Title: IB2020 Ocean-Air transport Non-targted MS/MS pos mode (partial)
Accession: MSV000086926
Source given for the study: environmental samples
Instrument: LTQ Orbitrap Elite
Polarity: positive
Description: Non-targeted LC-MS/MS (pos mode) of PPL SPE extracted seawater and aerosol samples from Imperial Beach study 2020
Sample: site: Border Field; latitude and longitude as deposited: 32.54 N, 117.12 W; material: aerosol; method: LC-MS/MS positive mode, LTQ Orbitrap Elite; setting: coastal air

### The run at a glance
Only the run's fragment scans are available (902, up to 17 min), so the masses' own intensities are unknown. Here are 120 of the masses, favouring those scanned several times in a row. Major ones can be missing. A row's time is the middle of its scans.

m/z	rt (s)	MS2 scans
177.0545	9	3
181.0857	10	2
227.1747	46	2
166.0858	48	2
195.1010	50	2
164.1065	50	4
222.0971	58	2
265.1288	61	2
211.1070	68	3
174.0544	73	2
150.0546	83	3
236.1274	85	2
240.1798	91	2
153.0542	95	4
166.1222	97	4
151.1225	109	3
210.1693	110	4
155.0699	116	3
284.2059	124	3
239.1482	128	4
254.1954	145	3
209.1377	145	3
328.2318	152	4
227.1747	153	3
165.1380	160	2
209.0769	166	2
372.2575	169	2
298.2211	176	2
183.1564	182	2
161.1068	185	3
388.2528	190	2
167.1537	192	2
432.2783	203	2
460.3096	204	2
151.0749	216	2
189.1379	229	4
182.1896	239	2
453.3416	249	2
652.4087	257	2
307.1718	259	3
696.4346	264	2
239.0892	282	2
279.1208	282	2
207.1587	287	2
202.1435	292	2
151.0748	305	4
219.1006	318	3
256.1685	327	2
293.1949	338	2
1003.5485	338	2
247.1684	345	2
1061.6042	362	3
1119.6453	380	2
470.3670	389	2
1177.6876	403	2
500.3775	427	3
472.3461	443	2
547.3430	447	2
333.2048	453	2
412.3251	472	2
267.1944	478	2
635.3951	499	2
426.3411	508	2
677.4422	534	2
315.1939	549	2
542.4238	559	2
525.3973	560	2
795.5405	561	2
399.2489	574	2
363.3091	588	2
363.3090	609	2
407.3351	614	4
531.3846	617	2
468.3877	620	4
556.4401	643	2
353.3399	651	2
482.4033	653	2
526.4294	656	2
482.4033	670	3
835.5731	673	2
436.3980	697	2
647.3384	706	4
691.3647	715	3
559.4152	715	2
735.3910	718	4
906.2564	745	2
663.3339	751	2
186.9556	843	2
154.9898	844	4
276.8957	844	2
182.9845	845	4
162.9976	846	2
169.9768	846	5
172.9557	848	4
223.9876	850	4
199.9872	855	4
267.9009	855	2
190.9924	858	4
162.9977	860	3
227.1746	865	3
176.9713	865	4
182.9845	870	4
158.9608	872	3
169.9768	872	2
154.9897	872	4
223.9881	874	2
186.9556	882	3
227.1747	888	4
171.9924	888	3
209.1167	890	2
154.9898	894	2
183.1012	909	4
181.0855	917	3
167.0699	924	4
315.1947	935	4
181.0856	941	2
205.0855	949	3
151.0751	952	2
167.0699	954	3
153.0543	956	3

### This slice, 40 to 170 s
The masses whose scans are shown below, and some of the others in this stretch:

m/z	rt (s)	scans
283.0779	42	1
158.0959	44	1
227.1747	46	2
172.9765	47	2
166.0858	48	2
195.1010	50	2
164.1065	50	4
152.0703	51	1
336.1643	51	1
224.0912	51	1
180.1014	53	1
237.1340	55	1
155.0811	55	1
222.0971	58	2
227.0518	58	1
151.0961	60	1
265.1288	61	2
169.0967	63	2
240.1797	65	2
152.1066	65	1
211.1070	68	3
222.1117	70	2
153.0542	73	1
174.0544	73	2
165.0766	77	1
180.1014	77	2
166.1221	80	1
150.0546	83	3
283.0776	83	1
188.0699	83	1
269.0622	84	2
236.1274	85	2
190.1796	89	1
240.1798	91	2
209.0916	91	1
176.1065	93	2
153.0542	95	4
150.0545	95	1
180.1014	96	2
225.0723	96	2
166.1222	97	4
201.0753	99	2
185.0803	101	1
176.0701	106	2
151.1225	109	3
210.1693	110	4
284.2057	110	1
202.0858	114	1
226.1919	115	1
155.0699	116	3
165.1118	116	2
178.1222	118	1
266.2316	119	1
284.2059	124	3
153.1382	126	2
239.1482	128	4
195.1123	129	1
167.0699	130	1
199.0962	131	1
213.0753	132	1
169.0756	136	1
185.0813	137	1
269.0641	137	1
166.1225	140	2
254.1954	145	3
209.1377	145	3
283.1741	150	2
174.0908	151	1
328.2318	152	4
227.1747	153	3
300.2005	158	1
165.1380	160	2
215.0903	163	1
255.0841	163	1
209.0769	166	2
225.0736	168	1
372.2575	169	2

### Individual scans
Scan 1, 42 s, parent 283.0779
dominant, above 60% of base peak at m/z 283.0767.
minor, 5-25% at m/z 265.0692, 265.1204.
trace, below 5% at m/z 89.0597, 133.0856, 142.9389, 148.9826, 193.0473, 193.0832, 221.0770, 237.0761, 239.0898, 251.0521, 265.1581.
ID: Ion formula C11H16NaO7+; adduct and structure open. A better scan would help confirm this.

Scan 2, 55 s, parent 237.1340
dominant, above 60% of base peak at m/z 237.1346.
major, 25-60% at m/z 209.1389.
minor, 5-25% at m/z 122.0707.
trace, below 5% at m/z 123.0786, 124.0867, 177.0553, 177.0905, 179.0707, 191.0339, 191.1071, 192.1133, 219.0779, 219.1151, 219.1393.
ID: Tentative composition C11H17N4O2+. (p = 0.51).
Assigned peaks: 237.1346 C11H17N4O2+ precursor | 209.1389 C10H17N4O+ (loss of CO) | 124.0867 C6H10N3+ | 122.0707 C6H8N3+

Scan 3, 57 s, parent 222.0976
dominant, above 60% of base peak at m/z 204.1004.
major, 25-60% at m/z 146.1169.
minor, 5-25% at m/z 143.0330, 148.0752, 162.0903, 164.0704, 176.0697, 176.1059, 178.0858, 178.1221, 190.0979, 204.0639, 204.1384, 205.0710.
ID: Low-mass fragments fit 146.1169 C7H16NO2+. Formula: undetermined. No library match.

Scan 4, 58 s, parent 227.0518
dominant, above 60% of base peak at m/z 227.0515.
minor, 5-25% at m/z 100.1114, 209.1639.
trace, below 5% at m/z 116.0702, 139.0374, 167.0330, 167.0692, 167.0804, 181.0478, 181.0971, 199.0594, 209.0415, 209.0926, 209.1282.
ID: Precursor loses H2O to 209.0415. Formula: undetermined. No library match.

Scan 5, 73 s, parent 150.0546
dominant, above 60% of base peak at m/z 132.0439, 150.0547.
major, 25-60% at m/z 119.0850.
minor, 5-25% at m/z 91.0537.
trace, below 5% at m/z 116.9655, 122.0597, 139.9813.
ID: Precursor loses H2O to 132.0439. Low-mass fragments fit 91.0537 C7H7+. Formula: undetermined. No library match.

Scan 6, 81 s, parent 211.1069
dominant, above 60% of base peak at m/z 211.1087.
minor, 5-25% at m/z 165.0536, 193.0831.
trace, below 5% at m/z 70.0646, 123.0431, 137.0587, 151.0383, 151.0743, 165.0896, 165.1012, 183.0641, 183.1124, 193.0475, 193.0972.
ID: Precursor loses H2O to 193.0972, CO to 183.1124, CH2O2 to 165.1012. Low-mass fragments fit 165.1012 C9H13N2O+, 123.0431 C7H7O2+, 70.0646 C4H8N+. Formula: undetermined. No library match.

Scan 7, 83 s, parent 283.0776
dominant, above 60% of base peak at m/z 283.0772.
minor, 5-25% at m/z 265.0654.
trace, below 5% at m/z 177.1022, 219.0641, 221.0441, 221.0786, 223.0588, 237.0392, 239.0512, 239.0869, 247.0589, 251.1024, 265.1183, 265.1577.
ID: Tentative composition C11H16NaO7+. A better scan would help confirm this.

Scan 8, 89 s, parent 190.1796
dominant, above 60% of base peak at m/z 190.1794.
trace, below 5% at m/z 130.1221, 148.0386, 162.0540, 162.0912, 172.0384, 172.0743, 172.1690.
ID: Tentative composition C10H24NO2+. (p = 0.84).
Assigned peaks: 190.1794 C10H24NO2+ precursor | 172.1690 C10H22NO+ (loss of H2O) | 130.1221 C7H16NO+ (loss of C3H8O)

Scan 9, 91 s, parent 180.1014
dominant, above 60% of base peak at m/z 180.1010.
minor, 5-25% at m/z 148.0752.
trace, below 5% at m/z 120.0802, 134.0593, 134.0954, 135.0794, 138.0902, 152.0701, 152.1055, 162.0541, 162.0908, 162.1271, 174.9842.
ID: Likely formula C10H13NO2 ([M+H]+, ion C10H14NO2+). (p = 0.81).
Assigned peaks: 180.1010 C10H14NO2+ precursor | 162.0908 C10H12NO+ (loss of H2O) | 152.1055 C9H14NO+ (loss of CO) | 152.0701 C8H10NO2+ (loss of C2H4) | 148.0752 C9H10NO+ (loss of CH4O) | 138.0902 C8H12NO+ (loss of C2H2O) | 135.0794 C9H11O+ (loss of CH3NO) | 134.0954 C9H12N+ (loss of CH2O2) | 134.0593 C8H8NO+ (loss of C2H6O) | 120.0802 C8H10N+ (loss of C2H4O2)

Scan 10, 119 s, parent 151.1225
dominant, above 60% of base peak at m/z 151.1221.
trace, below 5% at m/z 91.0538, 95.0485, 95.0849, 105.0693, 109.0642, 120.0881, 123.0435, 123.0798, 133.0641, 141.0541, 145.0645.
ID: Low-mass fragments fit 105.0693 C8H9+, 95.0849 C7H11+, 91.0538 C7H7+. Formula: undetermined. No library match.

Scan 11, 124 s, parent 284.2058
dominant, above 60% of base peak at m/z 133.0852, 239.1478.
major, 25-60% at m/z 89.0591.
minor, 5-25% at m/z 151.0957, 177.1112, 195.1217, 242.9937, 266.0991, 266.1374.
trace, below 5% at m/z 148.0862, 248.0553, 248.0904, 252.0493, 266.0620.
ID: Tentatively 3,6,9,12,15-Pentaoxaheptadecan-1-ol, CCOCCOCCOCCOCCOCCO (C12H26O6, [M+NH4]+). (p = 0.52). Likely class: Organooxygen compounds.
Assigned peaks: 239.1478 C10H23O6+ (loss of C2H7N) | 195.1217 C8H19O5+ (loss of C4H11NO) | 151.0957 C6H15O4+ | 133.0852 C6H13O3+ | 89.0591 C4H9O2+
Candidates for C12H26O6 [M+NH4]+, with the chance of each: 0.52 3,6,9,12,15-Pentaoxaheptadecan-1-ol, CCOCCOCCOCCOCCOCCO | 0.48 something else

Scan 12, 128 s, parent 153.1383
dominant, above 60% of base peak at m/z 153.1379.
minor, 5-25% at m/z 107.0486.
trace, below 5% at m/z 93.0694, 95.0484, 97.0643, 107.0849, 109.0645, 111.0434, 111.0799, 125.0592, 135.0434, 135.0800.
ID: Tentative composition C9H17N2+. A better scan would help confirm this.

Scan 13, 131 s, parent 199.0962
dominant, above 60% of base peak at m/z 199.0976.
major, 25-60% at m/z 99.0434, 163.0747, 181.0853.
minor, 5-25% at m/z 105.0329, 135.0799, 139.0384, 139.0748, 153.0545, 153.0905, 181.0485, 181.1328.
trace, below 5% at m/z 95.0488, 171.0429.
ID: Precursor loses H2O to 181.0853, 2 H2O to 163.0747, C2H4O2 to 139.0748, CH2O2 + H2O to 135.0799. Ranked ion formulas (unconfirmed): C10H15O4+ 0.87. The first would be C10H14O4 as [M+H]+. If C10H15O4+: assigned product ions: 181.0853 C10H13O3+, 163.0747 C10H11O2+, 153.0905 C9H13O2+, 153.0545 C8H9O3+, 139.0748 C8H11O2+, 139.0384 C7H7O3+, 135.0799 C9H11O+, 105.0329 C7H5O+, 99.0434 C5H7O2+, 95.0488 C6H7O+. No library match.

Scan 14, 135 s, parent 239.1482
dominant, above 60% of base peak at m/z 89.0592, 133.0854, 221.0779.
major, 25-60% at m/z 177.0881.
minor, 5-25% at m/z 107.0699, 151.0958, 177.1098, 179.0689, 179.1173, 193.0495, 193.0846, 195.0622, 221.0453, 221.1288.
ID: Tentative composition C10H23O6+. May be an in-source fragment.

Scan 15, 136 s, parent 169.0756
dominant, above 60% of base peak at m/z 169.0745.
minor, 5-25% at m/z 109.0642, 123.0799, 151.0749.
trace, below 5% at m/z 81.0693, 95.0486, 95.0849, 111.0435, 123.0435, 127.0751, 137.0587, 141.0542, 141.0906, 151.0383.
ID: Low-mass fragments fit 95.0849 C7H11+, 81.0693 C6H9+. Formula: undetermined. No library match.

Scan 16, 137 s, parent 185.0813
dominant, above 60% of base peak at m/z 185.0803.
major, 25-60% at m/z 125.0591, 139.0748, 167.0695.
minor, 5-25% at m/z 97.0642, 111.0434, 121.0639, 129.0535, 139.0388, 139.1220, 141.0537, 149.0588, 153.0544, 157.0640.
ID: Precursor loses H2O to 167.0695, CH4O to 153.0544, CH2O2 to 139.0748, C2H6O to 139.0388. Low-mass fragments fit 167.0695 C9H11O3+, 141.0537 C7H9O3+, 139.0748 C8H11O2+, 129.0535 C6H9O3+, 125.0591 C7H9O2+, 121.0639 C8H9O+, 111.0434 C6H7O2+, 97.0642 C6H9O+. Formula: undetermined. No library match.

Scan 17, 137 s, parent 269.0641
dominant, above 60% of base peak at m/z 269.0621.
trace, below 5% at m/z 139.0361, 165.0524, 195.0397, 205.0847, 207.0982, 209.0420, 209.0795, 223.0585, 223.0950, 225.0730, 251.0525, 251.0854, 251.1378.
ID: Precursor loses H2O to 251.0525, CH2O2 to 223.0585, C2H4O2 to 209.0420. Formula: undetermined. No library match.

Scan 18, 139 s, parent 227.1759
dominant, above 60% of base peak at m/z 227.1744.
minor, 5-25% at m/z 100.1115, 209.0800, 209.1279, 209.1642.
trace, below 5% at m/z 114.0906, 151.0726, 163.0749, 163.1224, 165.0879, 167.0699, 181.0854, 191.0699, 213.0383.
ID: Likely formula C12H22N2O2 ([M+H]+, ion C12H23N2O2+). (p = 0.73).
Assigned peaks: 227.1744 C12H23N2O2+ precursor | 209.1642 C12H21N2O+ (loss of H2O) | 163.1224 C10H15N2+ | 114.0906 C6H12NO+ | 100.1115 C6H14N+

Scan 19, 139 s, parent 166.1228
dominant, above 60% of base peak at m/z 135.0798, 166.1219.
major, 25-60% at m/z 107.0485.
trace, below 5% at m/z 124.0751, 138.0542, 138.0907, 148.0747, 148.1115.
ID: Precursor loses CH5N to 135.0798, C3H9N to 107.0485. Low-mass fragments fit 135.0798 C9H11O+, 107.0485 C7H7O+. Formula: undetermined. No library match.

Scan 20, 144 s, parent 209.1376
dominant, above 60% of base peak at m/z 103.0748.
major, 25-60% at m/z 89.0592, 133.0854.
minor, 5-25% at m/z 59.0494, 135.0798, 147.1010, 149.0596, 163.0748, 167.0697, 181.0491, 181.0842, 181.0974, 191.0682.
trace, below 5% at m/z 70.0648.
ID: Likely COCCOCCOCCOCCO (C9H20O5, [M+H]+). (p = 0.79).
Assigned peaks: 147.1010 C7H15O3+ from *CCOCCOCCOC | 133.0854 C6H13O3+ (loss of C3H8O2) | 103.0748 C5H11O2+ from *CCOCCOC | 89.0592 C4H9O2+ | 59.0494 C3H7O+
Candidates for C9H20O5 [M+H]+, with the chance of each: 0.79 COCCOCCOCCOCCO | 0.21 something else

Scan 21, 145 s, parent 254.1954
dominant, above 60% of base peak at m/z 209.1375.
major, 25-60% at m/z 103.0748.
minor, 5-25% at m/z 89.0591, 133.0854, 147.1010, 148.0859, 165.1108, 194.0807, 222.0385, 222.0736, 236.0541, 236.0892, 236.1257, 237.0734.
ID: Likely formula C11H24O5 ([M+NH4]+, ion C11H28NO5+). (p = 0.81).
Assigned peaks: 209.1375 C9H21O5+ (loss of C2H7N) | 165.1108 C7H17O4+ (loss of C4H11NO) | 133.0854 C6H13O3+ | 103.0748 C5H11O2+ | 89.0591 C4H9O2+
Candidates for C11H24O5 [M+NH4]+, with the chance of each: 0.15 1-[2-[2-(2-ethoxyethoxy)ethoxy]ethoxy]-2-methoxyethane, CCOCCOCCOCCOCCOC | 0.85 something else

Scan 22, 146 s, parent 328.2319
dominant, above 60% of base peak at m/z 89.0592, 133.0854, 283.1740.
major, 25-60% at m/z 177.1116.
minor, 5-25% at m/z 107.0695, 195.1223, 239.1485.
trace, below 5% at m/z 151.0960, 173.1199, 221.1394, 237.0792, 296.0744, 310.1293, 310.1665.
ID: Likely formula C14H30O7 ([M+NH4]+, ion C14H34NO7+). (p = 0.89).
Assigned peaks: 283.1740 C12H27O7+ (loss of C2H7N) | 239.1485 C10H23O6+ (loss of C4H11NO) | 195.1223 C8H19O5+ | 177.1116 C8H17O4+ | 151.0960 C6H15O4+ | 133.0854 C6H13O3+ | 107.0695 C4H11O3+ | 89.0592 C4H9O2+
Candidates for C14H30O7 [M+NH4]+, with the chance of each: 0.61 CCOCCOCCOCCOCCOCCOCCO | 0.39 something else

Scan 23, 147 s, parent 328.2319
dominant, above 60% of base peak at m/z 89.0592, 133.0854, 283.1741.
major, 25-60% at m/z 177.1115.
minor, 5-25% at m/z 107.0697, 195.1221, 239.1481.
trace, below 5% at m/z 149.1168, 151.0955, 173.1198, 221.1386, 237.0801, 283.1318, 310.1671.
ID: Likely formula C14H30O7 ([M+NH4]+, ion C14H34NO7+). (p = 0.90).
Assigned peaks: 283.1741 C12H27O7+ (loss of C2H7N) | 239.1481 C10H23O6+ (loss of C4H11NO) | 195.1221 C8H19O5+ | 177.1115 C8H17O4+ | 151.0955 C6H15O4+ | 133.0854 C6H13O3+ | 107.0697 C4H11O3+ | 89.0592 C4H9O2+
Candidates for C14H30O7 [M+NH4]+, with the chance of each: 0.61 CCOCCOCCOCCOCCOCCOCCO | 0.39 something else

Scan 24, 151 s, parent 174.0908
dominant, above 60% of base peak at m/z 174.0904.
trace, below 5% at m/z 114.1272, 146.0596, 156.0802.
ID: Likely formula C11H11NO ([M+H]+, ion C11H12NO+). (p = 0.87).
Assigned peaks: 174.0904 C11H12NO+ precursor | 156.0802 C11H10N+ (loss of H2O) | 146.0596 C9H8NO+ (loss of C2H4)

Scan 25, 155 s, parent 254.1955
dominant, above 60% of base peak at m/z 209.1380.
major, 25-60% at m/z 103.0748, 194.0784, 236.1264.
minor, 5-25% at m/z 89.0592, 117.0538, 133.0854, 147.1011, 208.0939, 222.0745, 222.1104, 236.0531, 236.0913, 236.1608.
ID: Likely formula C11H24O5 ([M+NH4]+, ion C11H28NO5+). A better scan would help confirm this. (p = 0.71).
Assigned peaks: 209.1380 C9H21O5+ (loss of C2H7N) | 133.0854 C6H13O3+ | 117.0538 C5H9O3+ | 103.0748 C5H11O2+ | 89.0592 C4H9O2+
Candidates for C11H24O5 [M+NH4]+, with the chance of each: 0.13 1-[2-[2-(2-ethoxyethoxy)ethoxy]ethoxy]-2-methoxyethane, CCOCCOCCOCCOCCOC | 0.87 something else

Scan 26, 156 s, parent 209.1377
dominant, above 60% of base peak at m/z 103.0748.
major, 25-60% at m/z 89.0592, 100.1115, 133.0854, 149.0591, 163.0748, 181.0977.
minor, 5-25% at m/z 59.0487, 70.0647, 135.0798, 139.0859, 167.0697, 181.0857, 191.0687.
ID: Low-mass fragments fit 139.0859 C7H11N2O+, 133.0854 C6H13O3+, 103.0748 C5H11O2+, 100.1115 C6H14N+, 89.0592 C4H9O2+, 70.0647 C4H8N+, 59.0487 C3H7O+. Formula: undetermined. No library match.

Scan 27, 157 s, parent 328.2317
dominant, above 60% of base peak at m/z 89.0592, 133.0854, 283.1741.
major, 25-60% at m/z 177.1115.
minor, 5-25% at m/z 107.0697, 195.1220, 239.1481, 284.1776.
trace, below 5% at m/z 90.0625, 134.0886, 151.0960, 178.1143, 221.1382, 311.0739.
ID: Likely formula C14H30O7 ([M+NH4]+, ion C14H34NO7+). (p = 0.90).
Assigned peaks: 283.1741 C12H27O7+ (loss of C2H7N) | 239.1481 C10H23O6+ (loss of C4H11NO) | 195.1220 C8H19O5+ | 177.1115 C8H17O4+ | 151.0960 C6H15O4+ | 133.0854 C6H13O3+ | 107.0697 C4H11O3+ | 89.0592 C4H9O2+
Candidates for C14H30O7 [M+NH4]+, with the chance of each: 0.61 CCOCCOCCOCCOCCOCCOCCO | 0.39 something else

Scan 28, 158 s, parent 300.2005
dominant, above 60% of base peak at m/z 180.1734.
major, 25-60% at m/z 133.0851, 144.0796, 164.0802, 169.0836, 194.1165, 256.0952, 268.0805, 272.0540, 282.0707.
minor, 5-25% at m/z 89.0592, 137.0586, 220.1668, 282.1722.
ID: Tentative composition C12H30NO7+. A better scan would help confirm this.

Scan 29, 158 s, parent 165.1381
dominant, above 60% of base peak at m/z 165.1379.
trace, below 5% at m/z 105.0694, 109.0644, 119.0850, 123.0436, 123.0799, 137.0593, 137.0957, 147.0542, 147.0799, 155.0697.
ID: Low-mass fragments fit 119.0850 C9H11+, 105.0694 C8H9+. Formula: undetermined. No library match.

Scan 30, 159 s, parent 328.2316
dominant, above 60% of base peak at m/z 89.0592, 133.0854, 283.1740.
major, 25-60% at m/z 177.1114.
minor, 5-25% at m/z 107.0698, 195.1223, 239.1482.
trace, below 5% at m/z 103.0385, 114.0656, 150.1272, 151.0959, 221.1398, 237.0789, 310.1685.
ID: Likely formula C14H30O7 ([M+NH4]+, ion C14H34NO7+). (p = 0.89).
Assigned peaks: 283.1740 C12H27O7+ (loss of C2H7N) | 239.1482 C10H23O6+ (loss of C4H11NO) | 195.1223 C8H19O5+ | 177.1114 C8H17O4+ | 151.0959 C6H15O4+ | 133.0854 C6H13O3+ | 107.0698 C4H11O3+ | 89.0592 C4H9O2+
Candidates for C14H30O7 [M+NH4]+, with the chance of each: 0.61 CCOCCOCCOCCOCCOCCOCCO | 0.39 something else

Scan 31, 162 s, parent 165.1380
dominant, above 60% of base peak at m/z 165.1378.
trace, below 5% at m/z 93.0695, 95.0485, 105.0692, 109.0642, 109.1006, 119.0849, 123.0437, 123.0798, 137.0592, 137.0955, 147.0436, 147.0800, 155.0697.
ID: Low-mass fragments fit 119.0849 C9H11+, 109.1006 C8H13+, 105.0692 C8H9+, 93.0695 C7H9+. Formula: undetermined. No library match.

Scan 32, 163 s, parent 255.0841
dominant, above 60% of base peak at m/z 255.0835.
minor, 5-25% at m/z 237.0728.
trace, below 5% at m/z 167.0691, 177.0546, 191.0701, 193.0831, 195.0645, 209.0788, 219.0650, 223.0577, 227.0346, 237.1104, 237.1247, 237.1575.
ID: Tentative composition C10H16NaO6+. (p = 0.77).
Assigned peaks: 255.0835 C10H16NaO6+ precursor | 237.0728 C10H14NaO5+ (loss of H2O) | 195.0645 C10H11O4+ | 193.0831 C9H14NaO3+ (loss of CH2O3) | 177.0546 C10H9O3+ | 167.0691 C9H11O3+

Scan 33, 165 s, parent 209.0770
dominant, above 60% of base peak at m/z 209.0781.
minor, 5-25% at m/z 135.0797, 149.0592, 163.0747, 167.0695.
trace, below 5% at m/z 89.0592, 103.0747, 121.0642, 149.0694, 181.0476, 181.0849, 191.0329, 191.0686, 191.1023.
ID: Low-mass fragments fit 167.0695 C9H11O3+, 103.0747 C5H11O2+, 89.0592 C4H9O2+. Formula: undetermined. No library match.

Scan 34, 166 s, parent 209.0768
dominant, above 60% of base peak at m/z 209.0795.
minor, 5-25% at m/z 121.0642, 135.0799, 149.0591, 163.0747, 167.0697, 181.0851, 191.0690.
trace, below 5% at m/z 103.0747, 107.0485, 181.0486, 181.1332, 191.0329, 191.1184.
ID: Low-mass fragments fit 103.0747 C5H11O2+. Formula: undetermined. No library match.

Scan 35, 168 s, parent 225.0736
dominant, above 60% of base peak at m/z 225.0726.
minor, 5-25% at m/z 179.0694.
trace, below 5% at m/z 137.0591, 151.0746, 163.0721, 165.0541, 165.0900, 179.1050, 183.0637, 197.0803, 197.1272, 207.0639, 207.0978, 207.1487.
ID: Precursor loses H2O to 207.0639, C2H2O to 183.0637, C2H2O3 to 151.0746. Low-mass fragments fit 151.0746 C9H11O2+, 137.0591 C8H9O2+. Formula: undetermined. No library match.

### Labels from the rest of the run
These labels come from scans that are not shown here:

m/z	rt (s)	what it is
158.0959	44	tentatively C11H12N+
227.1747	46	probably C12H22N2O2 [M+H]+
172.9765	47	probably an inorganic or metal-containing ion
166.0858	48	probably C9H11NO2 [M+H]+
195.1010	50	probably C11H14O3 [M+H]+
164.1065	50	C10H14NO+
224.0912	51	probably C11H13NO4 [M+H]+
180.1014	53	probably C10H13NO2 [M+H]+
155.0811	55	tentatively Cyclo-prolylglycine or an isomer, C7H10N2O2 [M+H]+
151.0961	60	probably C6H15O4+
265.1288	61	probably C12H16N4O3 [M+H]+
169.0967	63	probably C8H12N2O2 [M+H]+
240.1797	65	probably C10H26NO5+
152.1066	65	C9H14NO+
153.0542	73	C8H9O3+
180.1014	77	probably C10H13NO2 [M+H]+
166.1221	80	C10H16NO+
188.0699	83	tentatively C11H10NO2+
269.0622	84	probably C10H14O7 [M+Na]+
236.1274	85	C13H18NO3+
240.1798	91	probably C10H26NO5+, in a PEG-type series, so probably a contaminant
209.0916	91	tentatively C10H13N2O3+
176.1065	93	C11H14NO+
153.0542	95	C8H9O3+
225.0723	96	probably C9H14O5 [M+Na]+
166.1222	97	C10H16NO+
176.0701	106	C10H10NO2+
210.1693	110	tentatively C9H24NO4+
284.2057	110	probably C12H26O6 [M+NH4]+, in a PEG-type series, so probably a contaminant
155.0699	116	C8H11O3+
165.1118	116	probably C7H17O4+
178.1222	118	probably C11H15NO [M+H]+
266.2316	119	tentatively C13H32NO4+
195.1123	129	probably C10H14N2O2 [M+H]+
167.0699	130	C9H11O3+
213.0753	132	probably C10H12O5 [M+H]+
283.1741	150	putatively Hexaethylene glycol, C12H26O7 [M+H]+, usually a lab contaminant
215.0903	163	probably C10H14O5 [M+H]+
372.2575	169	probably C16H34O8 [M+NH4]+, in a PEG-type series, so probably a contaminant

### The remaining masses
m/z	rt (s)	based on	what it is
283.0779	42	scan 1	probably C11H16NaO7+
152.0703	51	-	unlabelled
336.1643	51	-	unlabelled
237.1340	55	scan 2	tentatively C11H17N4O2+
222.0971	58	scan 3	unlabelled
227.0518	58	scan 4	unlabelled
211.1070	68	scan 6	unlabelled
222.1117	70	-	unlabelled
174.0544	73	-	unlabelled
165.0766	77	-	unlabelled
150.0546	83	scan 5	unlabelled
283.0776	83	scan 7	tentatively C11H16NaO7+
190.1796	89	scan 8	tentatively C10H24NO2+
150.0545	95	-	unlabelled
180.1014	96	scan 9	probably C10H13NO2 [M+H]+
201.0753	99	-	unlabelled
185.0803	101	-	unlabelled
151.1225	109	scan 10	unlabelled
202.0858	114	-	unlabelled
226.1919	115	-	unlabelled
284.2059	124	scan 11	tentatively 3,6,9,12,15-Pentaoxaheptadecan-1-ol, C12H26O6 [M+NH4]+, usually a lab contaminant
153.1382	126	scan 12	tentatively C9H17N2+
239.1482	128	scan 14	tentatively C10H23O6+, in a PEG-type series, so probably a contaminant
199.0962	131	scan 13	unlabelled
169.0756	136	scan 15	unlabelled
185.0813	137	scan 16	unlabelled
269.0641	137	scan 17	unlabelled
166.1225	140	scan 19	unlabelled
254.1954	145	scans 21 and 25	probably C11H24O5 [M+NH4]+
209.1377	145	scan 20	likely COCCOCCOCCOCCO, C9H20O5 [M+H]+, usually a lab contaminant
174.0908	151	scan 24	probably C11H11NO [M+H]+
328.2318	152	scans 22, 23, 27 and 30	probably C14H30O7 [M+NH4]+, in a PEG-type series, so probably a contaminant
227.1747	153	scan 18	probably C12H22N2O2 [M+H]+
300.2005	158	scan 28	tentatively C12H30NO7+
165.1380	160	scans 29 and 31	unlabelled
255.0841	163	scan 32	tentatively C10H16NaO6+
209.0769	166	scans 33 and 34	unlabelled
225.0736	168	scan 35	unlabelled